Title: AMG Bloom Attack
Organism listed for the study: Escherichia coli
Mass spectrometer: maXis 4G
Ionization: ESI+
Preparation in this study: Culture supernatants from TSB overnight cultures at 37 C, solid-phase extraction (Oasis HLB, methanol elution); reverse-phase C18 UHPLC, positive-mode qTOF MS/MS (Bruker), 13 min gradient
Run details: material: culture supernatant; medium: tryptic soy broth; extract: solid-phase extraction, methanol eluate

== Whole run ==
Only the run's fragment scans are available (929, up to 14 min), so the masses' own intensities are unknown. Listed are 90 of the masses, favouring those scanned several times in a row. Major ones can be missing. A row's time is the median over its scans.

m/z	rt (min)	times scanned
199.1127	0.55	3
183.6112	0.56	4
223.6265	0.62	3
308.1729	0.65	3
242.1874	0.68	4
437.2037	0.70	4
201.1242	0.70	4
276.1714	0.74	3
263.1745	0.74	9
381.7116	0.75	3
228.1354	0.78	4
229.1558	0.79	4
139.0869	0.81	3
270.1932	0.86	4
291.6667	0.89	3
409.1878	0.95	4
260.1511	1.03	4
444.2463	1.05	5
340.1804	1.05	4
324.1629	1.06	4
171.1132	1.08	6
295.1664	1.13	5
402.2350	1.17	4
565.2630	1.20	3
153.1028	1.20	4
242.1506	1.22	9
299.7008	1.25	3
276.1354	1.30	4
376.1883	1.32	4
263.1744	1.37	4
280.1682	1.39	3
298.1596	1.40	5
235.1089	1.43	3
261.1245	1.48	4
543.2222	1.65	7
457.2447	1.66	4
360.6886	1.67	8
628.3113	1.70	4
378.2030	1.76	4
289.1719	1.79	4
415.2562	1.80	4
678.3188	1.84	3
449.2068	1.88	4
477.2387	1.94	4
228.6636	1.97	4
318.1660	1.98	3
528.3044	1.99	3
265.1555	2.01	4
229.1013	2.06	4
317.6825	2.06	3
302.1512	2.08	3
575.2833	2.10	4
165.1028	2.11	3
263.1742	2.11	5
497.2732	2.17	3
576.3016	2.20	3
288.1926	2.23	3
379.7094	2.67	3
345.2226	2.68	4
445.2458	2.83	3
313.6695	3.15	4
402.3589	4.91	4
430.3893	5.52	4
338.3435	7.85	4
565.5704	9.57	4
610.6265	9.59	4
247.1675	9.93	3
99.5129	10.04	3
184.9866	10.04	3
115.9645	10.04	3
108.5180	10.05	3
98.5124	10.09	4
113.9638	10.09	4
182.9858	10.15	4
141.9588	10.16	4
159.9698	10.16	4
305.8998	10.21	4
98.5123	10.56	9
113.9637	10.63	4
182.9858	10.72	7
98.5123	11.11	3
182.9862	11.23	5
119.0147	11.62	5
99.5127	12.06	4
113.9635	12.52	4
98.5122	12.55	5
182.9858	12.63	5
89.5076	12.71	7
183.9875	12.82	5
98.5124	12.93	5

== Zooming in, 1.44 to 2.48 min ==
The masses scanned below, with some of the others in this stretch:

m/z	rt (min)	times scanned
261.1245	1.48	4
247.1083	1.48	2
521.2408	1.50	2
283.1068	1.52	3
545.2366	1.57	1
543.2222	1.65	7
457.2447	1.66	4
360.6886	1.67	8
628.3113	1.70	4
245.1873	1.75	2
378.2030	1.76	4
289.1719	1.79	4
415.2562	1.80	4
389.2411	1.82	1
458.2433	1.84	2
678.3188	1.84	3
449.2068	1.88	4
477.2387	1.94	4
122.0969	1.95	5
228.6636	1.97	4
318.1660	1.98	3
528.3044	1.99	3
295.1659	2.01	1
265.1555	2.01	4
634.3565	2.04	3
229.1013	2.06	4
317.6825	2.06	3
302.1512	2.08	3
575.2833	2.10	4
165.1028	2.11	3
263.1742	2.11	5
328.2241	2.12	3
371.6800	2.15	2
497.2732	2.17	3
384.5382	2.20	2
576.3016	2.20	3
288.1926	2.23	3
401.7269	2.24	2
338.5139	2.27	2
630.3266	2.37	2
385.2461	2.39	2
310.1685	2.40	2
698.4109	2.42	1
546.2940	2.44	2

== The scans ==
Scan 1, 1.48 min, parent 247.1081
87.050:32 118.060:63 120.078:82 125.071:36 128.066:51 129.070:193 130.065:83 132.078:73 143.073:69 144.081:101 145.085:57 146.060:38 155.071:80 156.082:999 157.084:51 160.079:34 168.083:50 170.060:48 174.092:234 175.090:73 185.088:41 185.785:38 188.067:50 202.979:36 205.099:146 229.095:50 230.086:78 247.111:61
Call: C13H15N2O3+; most likely C13H14N2O3 as [M+H]+. No structure assigned.
Fragment ions: 129.070 C10H9+; 130.065 C9H8N+; 144.081 C10H10N+; 155.071 C8H11O3+; 156.082 C11H10N+; 170.060 C11H8NO+; 174.092 C11H12NO+; 229.095 C13H13N2O2+
Structure candidates for C13H14N2O3 [M+H]+, most likely first: O=C(O)C1Cc2c([nH]c3ccccc23)C(CO)N1 (0.10); something else (0.90)

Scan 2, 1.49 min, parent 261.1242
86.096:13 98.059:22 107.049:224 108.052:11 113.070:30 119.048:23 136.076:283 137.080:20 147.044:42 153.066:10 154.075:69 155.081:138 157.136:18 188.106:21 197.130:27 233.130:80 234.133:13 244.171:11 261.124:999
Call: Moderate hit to cyclo(tyrosyl-prolyl), O=C1C(Cc2ccc(O)cc2)N=C(O)C2CCCN12; C14H16N2O3 as [M+H]+. The formula is firmer than the structure. Class: Organic acids and derivatives > Carboxylic acids and derivatives.
Fragment ions: 98.059 C5H8NO+; 107.049 C7H7O+; 113.070 C5H9N2O+; 119.048 C8H7O+; 136.076 C8H10NO+; 147.044 C9H7O2+; 153.066 C7H9N2O2+; 155.081 C7H11N2O2+; 188.106 C12H14NO+; 233.130 C13H17N2O2+; 261.124 C14H17N2O3+ precursor

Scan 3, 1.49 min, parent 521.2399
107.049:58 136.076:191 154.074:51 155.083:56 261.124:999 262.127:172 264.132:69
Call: Appears at about the same time as scan 2, and together they fit one molecule, C14H16N2O3, as [M+H]+ there and [2M+H]+ here. So this ion is probably C28H33N4O6+.
Fragment ions: 107.049 C7H7O+; 136.076 C8H10NO+; 155.083 C7H11N2O2+; 264.132 C13H18N3O3+

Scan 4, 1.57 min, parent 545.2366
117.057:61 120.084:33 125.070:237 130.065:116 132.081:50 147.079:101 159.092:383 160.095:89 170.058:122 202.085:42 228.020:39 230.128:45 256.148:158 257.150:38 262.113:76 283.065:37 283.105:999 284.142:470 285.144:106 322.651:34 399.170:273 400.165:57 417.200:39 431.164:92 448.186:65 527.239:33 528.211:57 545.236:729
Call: C25H33N6O8+; most likely C25H32N6O8 as [M+H]+. No structure assigned.
Fragment ions: 125.070 C6H9N2O+; 130.065 C9H8N+; 132.081 C9H10N+; 147.079 C10H11O+; 159.092 C10H11N2+; 202.085 C12H12NO2+; 230.128 C13H16N3O+; 256.148 C8H22N3O6+; 262.113 C8H16N5O5+; 400.165 C24H22N3O3+; 431.164 C19H23N6O6+; 528.211 C25H30N5O8+; 545.236 C25H33N6O8+ precursor
Structure candidates for C25H32N6O8 [M+H]+, most likely first: NC(=O)CCC(NC(=O)C(CC(=O)O)NC(=O)C(Cc1c[nH]c2ccccc12)NC(=O)C1CCCN1)C(=O)O (in silico) (0.21); something else (0.79)

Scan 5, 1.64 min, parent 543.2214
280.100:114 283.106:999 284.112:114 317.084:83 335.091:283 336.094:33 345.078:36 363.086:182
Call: The ion is C28H32N4NaO6+. Class: Carboxylic acids and derivatives.

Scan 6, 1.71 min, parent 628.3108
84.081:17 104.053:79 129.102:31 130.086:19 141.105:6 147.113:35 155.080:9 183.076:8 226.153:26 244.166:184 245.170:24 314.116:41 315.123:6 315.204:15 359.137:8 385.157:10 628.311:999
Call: C27H46N7O8S+; most likely C27H45N7O8S as [M+H]+. No structure assigned. Class: Polypeptides.
Fragment ions: 84.081 C5H10N+; 104.053 C4H10NS+; 129.102 C6H13N2O+; 130.086 C6H12NO2+; 147.113 C6H15N2O2+; 155.080 C7H11N2O2+; 183.076 C8H11N2O3+; 226.153 C11H20N3O2+; 244.166 C11H22N3O3+; 628.311 C27H46N7O8S+ precursor
Structure candidates for C27H45N7O8S [M+H]+, most likely first: CSCCC(NC(=O)C(C)NC(=O)C1CCC(=O)N1)C(=O)NC(C)C(=O)N1CCCC1C(=O)NC(CCCCN)C(=O)O (in silico) (0.20); something else (0.80)

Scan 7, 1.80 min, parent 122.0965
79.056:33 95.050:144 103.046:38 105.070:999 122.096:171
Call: The ion is C8H12N+. Class: Benzene and substituted derivatives.
Fragment ions: 105.070 C8H9+; 122.096 C8H12N+ precursor

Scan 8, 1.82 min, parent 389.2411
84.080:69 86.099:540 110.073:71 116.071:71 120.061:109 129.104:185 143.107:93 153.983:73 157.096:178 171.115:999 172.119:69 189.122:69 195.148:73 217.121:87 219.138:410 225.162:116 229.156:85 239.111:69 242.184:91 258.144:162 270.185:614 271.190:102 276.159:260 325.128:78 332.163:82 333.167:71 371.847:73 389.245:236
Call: C17H33N4O6+; most likely C17H32N4O6 as [M+H]+. No structure assigned. Class: Polypeptides.
Fragment ions: 84.080 C5H10N+; 116.071 C5H10NO2+; 143.107 C8H15O2+; 157.096 C7H13N2O2+; 171.115 C13H15+; 189.122 C8H17N2O3+; 195.148 C11H19N2O+; 217.121 C14H17O2+; 219.138 C14H19O2+; 242.184 C12H24N3O2+; 258.144 C11H20N3O4+; 276.159 C16H22NO3+

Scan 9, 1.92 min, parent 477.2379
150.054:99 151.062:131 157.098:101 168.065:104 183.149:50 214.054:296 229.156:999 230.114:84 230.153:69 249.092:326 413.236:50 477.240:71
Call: C20H37N4O7S+; most likely C20H36N4O7S as [M+H]+. No structure assigned. Class: Polypeptides.
Fragment ions: 150.054 C8H8NO2+; 157.098 C7H13N2O2+; 168.065 C8H10NO3+; 183.149 C10H19N2O+; 214.054 C9H12NO3S+; 230.114 C9H16N3O4+; 230.153 C15H20NO+; 413.236 C19H33N4O6+; 477.240 C20H37N4O7S+ precursor
Structure candidates for C20H36N4O7S [M+H]+, most likely first: CCC(C)C(NC(=O)C1CCCN1C(=O)C(CCS(C)=O)NC(=O)C(N)C(C)O)C(=O)O (in silico) (0.08); CC(C)CC(NC(=O)C1CCCN1C(=O)C(CCS(C)=O)NC(=O)C(N)C(C)O)C(=O)O (in silico) (0.03); something else (0.89)

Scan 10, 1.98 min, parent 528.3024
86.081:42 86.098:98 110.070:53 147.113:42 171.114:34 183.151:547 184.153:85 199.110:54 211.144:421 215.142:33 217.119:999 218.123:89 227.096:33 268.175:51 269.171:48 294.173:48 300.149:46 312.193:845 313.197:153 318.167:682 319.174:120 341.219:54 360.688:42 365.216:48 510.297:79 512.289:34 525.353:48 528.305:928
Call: C24H42N5O8+; most likely C24H41N5O8 as [M+H]+. No structure assigned. Class: Polypeptides.
Fragment ions: 110.070 C5H8N3+; 147.113 C6H15N2O2+; 211.144 C11H19N2O2+; 217.119 C9H17N2O4+; 269.171 C10H25N2O6+; 300.149 C8H22N5O7+; 312.193 C15H26N3O4+; 528.305 C24H42N5O8+ precursor
Structure candidates for C24H41N5O8 [M+H]+, most likely first: CCC(C)C(NC(=O)C1CCCN1)C(=O)NC(C(=O)N1CCCC1C(=O)NC(C(=O)O)C(C)O)C(C)O (in silico) (0.08); CC(C)CC(NC(=O)C1CCCN1)C(=O)NC(C(=O)N1CCCC1C(=O)NC(C(=O)O)C(C)O)C(C)O (in silico) (0.05); something else (0.87)

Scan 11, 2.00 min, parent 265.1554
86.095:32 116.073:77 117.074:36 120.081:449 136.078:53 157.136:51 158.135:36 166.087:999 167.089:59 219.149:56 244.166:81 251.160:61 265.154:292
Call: C14H21N2O3+; most likely C14H20N2O3 as [M+H]+. No structure assigned. Class: Carboxylic acids and derivatives.
Fragment ions: 120.081 C8H10N+; 166.087 C9H12NO2+; 219.149 C13H19N2O+; 265.154 C14H21N2O3+ precursor

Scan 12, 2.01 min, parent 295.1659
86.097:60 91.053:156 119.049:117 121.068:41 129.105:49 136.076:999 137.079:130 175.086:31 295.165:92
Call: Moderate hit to H-Tyr-Leu-OH, CC(C)CC(NC(=O)C(N)Cc1ccc(O)cc1)C(=O)O; C15H22N2O4 as [M+H]+. The formula is firmer than the structure. Could also be H-Tyr-Ile-OH (CCC(C)C(NC(=O)C(N)Cc1ccc(O)cc1)C(=O)O). (Organic acids and derivatives > Carboxylic acids and derivatives).
Fragment ions: 86.097 C5H12N+; 91.053 C7H7+; 119.049 C8H7O+; 136.076 C8H10NO+; 295.165 C15H23N2O4+ precursor

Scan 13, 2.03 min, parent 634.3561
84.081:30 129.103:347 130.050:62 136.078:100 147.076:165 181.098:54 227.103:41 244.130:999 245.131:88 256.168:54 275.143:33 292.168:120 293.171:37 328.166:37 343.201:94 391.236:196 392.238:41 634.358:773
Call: C30H48N7O8+; most likely C30H47N7O8 as [M+H]+. No structure assigned. Class: Carboxylic acids and derivatives.
Fragment ions: 129.103 C6H13N2O+; 130.050 C5H8NO3+; 147.076 C5H11N2O3+; 181.098 C9H13N2O2+; 256.168 C17H22NO+; 343.201 C20H27N2O3+; 634.358 C30H48N7O8+ precursor
Structure candidates for C30H47N7O8 [M+H]+, most likely first: CC(C)C(NC(=O)C(CCCCN)NC(=O)C(N)Cc1ccc(O)cc1)C(=O)N1CCCC1C(=O)NC(CCC(N)=O)C(=O)O (in silico) (0.21); CC(C)C(NC(=O)C(Cc1ccc(O)cc1)NC(=O)C(N)CCCCN)C(=O)N1CCCC1C(=O)NC(CCC(N)=O)C(=O)O (in silico) (0.04); something else (0.75)

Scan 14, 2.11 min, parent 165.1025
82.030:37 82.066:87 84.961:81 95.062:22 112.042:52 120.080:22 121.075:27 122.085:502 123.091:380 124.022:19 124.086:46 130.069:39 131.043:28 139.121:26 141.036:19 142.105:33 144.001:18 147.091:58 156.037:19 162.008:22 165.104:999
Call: C9H13N2O+; most likely C9H12N2O as [M+H]+. No structure assigned. Class: Diazines.
Fragment ions: 82.030 C4H4NO+; 82.066 C5H8N+; 120.080 C8H10N+; 121.075 C7H9N2+; 123.091 C7H11N2+; 147.091 C9H11N2+; 165.104 C9H13N2O+ precursor

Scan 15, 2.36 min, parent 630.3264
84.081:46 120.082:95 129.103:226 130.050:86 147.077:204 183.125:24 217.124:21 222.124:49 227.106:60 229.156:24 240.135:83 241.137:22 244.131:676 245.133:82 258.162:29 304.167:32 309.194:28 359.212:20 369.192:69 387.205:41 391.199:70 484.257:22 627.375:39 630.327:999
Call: C30H44N7O8+; most likely C30H43N7O8 as [M+H]+. No structure assigned. Class: Polypeptides.
Fragment ions: 84.081 C5H10N+; 120.082 C8H10N+; 129.103 C6H13N2O+; 130.050 C5H8NO3+; 147.077 C5H11N2O3+; 222.124 C11H16N3O2+; 630.327 C30H44N7O8+ precursor
Structure candidates for C30H43N7O8 [M+H]+, most likely first: NCCCCC(NC(=O)C1CCC(=O)N1)C(=O)NC(Cc1ccccc1)C(=O)N1CCCC1C(=O)NC(CCC(N)=O)C(=O)O (in silico) (0.23); something else (0.77)

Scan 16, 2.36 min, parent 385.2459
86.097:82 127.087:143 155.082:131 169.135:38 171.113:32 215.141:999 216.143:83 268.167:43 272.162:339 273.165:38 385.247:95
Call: C18H33N4O5+; most likely C18H32N4O5 as [M+H]+. No structure assigned. Class: Polypeptides.
Fragment ions: 86.097 C5H12N+; 127.087 C6H11N2O+; 155.082 C7H11N2O2+; 385.247 C18H33N4O5+ precursor
Structure candidates for C18H32N4O5 [M+H]+, most likely first: CCC(C)C(N)C(=O)NCC(=O)N1CCCC1C(=O)NC(C(=O)O)C(C)C (in silico) (0.11); CC(C)CC(N)C(=O)NCC(=O)N1CCCC1C(=O)NC(C(=O)O)C(C)C (in silico) (0.11); something else (0.78)

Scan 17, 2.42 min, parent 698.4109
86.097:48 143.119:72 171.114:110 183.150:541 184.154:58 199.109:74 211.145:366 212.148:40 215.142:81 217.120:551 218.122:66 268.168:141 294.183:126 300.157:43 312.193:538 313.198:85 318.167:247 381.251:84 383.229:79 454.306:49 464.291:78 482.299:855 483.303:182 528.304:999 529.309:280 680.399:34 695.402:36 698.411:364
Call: C32H56N7O10+; most likely C32H55N7O10 as [M+H]+. No structure assigned. Class: Polypeptides.
Fragment ions: 86.097 C5H12N+; 143.119 C7H15N2O+; 171.114 C8H15N2O2+; 183.150 C10H19N2O+; 211.145 C11H19N2O2+; 215.142 C15H19O+; 698.411 C32H56N7O10+ precursor

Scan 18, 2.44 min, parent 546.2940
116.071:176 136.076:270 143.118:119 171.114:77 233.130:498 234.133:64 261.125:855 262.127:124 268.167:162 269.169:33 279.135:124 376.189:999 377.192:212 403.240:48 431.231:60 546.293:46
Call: C27H40N5O7+; most likely C27H39N5O7 as [M+H]+. No structure assigned. Class: Polypeptides.
Fragment ions: 116.071 C5H10NO2+; 136.076 C8H10NO+; 143.118 C7H15N2O+; 171.114 C8H15N2O2+
Structure candidates for C27H39N5O7 [M+H]+, most likely first: CC(N)C(=O)NC(C(=O)N1CCCC1C(=O)NC(Cc1ccc(O)cc1)C(=O)N1CCCC1C(=O)O)C(C)C (0.09); CCC(C)C(NC(=O)CN)C(=O)N1CCCC1C(=O)NC(Cc1ccc(O)cc1)C(=O)N1CCCC1C(=O)O (in silico) (0.03); something else (0.88)

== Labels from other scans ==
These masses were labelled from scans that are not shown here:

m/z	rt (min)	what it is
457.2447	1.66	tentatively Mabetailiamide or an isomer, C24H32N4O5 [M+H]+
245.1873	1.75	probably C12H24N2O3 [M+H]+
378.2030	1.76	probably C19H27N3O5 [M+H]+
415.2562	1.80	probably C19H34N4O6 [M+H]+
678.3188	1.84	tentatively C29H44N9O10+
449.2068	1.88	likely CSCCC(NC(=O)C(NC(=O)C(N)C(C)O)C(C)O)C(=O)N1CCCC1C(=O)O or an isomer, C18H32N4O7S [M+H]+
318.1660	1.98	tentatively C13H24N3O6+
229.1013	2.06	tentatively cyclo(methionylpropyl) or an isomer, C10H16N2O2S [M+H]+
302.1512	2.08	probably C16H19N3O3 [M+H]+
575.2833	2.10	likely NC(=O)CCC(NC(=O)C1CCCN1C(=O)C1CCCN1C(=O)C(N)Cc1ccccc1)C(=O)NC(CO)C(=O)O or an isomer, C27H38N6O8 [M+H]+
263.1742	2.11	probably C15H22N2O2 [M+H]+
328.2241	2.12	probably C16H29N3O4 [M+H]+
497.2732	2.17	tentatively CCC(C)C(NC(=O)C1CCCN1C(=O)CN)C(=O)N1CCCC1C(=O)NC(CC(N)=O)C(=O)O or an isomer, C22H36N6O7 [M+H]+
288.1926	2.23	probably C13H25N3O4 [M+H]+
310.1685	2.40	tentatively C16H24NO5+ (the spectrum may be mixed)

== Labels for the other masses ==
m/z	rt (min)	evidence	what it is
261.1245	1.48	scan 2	tentatively cyclo(tyrosyl-prolyl) or an isomer, C14H16N2O3 [M+H]+
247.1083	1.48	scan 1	probably C13H14N2O3 [M+H]+
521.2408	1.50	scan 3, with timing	probably [2M+H]+ of the molecule that gives 261.1245 (tentatively cyclo(tyrosyl-prolyl) or an isomer)
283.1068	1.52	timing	probably [M+Na]+ of the molecule that gives 261.1245 (tentatively cyclo(tyrosyl-prolyl) or an isomer)
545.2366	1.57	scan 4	probably C25H32N6O8 [M+H]+
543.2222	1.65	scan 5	C28H32N4NaO6+
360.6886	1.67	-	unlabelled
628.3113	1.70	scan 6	probably C27H45N7O8S [M+H]+
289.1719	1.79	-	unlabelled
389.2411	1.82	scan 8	probably C17H32N4O6 [M+H]+
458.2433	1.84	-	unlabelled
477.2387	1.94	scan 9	probably C20H36N4O7S [M+H]+
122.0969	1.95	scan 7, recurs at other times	C8H12N+ (perhaps background, or a peak's tail)
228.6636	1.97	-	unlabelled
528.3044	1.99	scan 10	probably C24H41N5O8 [M+H]+
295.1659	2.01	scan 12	tentatively H-Tyr-Leu-OH or an isomer, C15H22N2O4 [M+H]+
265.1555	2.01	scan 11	probably C14H20N2O3 [M+H]+
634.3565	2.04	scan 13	probably C30H47N7O8 [M+H]+
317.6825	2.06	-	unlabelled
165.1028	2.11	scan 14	probably C9H12N2O [M+H]+
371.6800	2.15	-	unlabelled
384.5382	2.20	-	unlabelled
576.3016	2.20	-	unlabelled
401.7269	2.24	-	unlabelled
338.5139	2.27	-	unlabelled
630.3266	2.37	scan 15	probably C30H43N7O8 [M+H]+
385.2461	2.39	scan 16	probably C18H32N4O5 [M+H]+
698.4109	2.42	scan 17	probably C32H55N7O10 [M+H]+
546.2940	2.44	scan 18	probably C27H39N5O7 [M+H]+

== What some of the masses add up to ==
- At 1.48 min, 3 masses probably come from one molecule, tentatively cyclo(tyrosyl-prolyl) or an isomer (C14H16N2O3): 261.1245 [M+H]+, 283.1068 [M+Na]+ and 521.2408 [2M+H]+.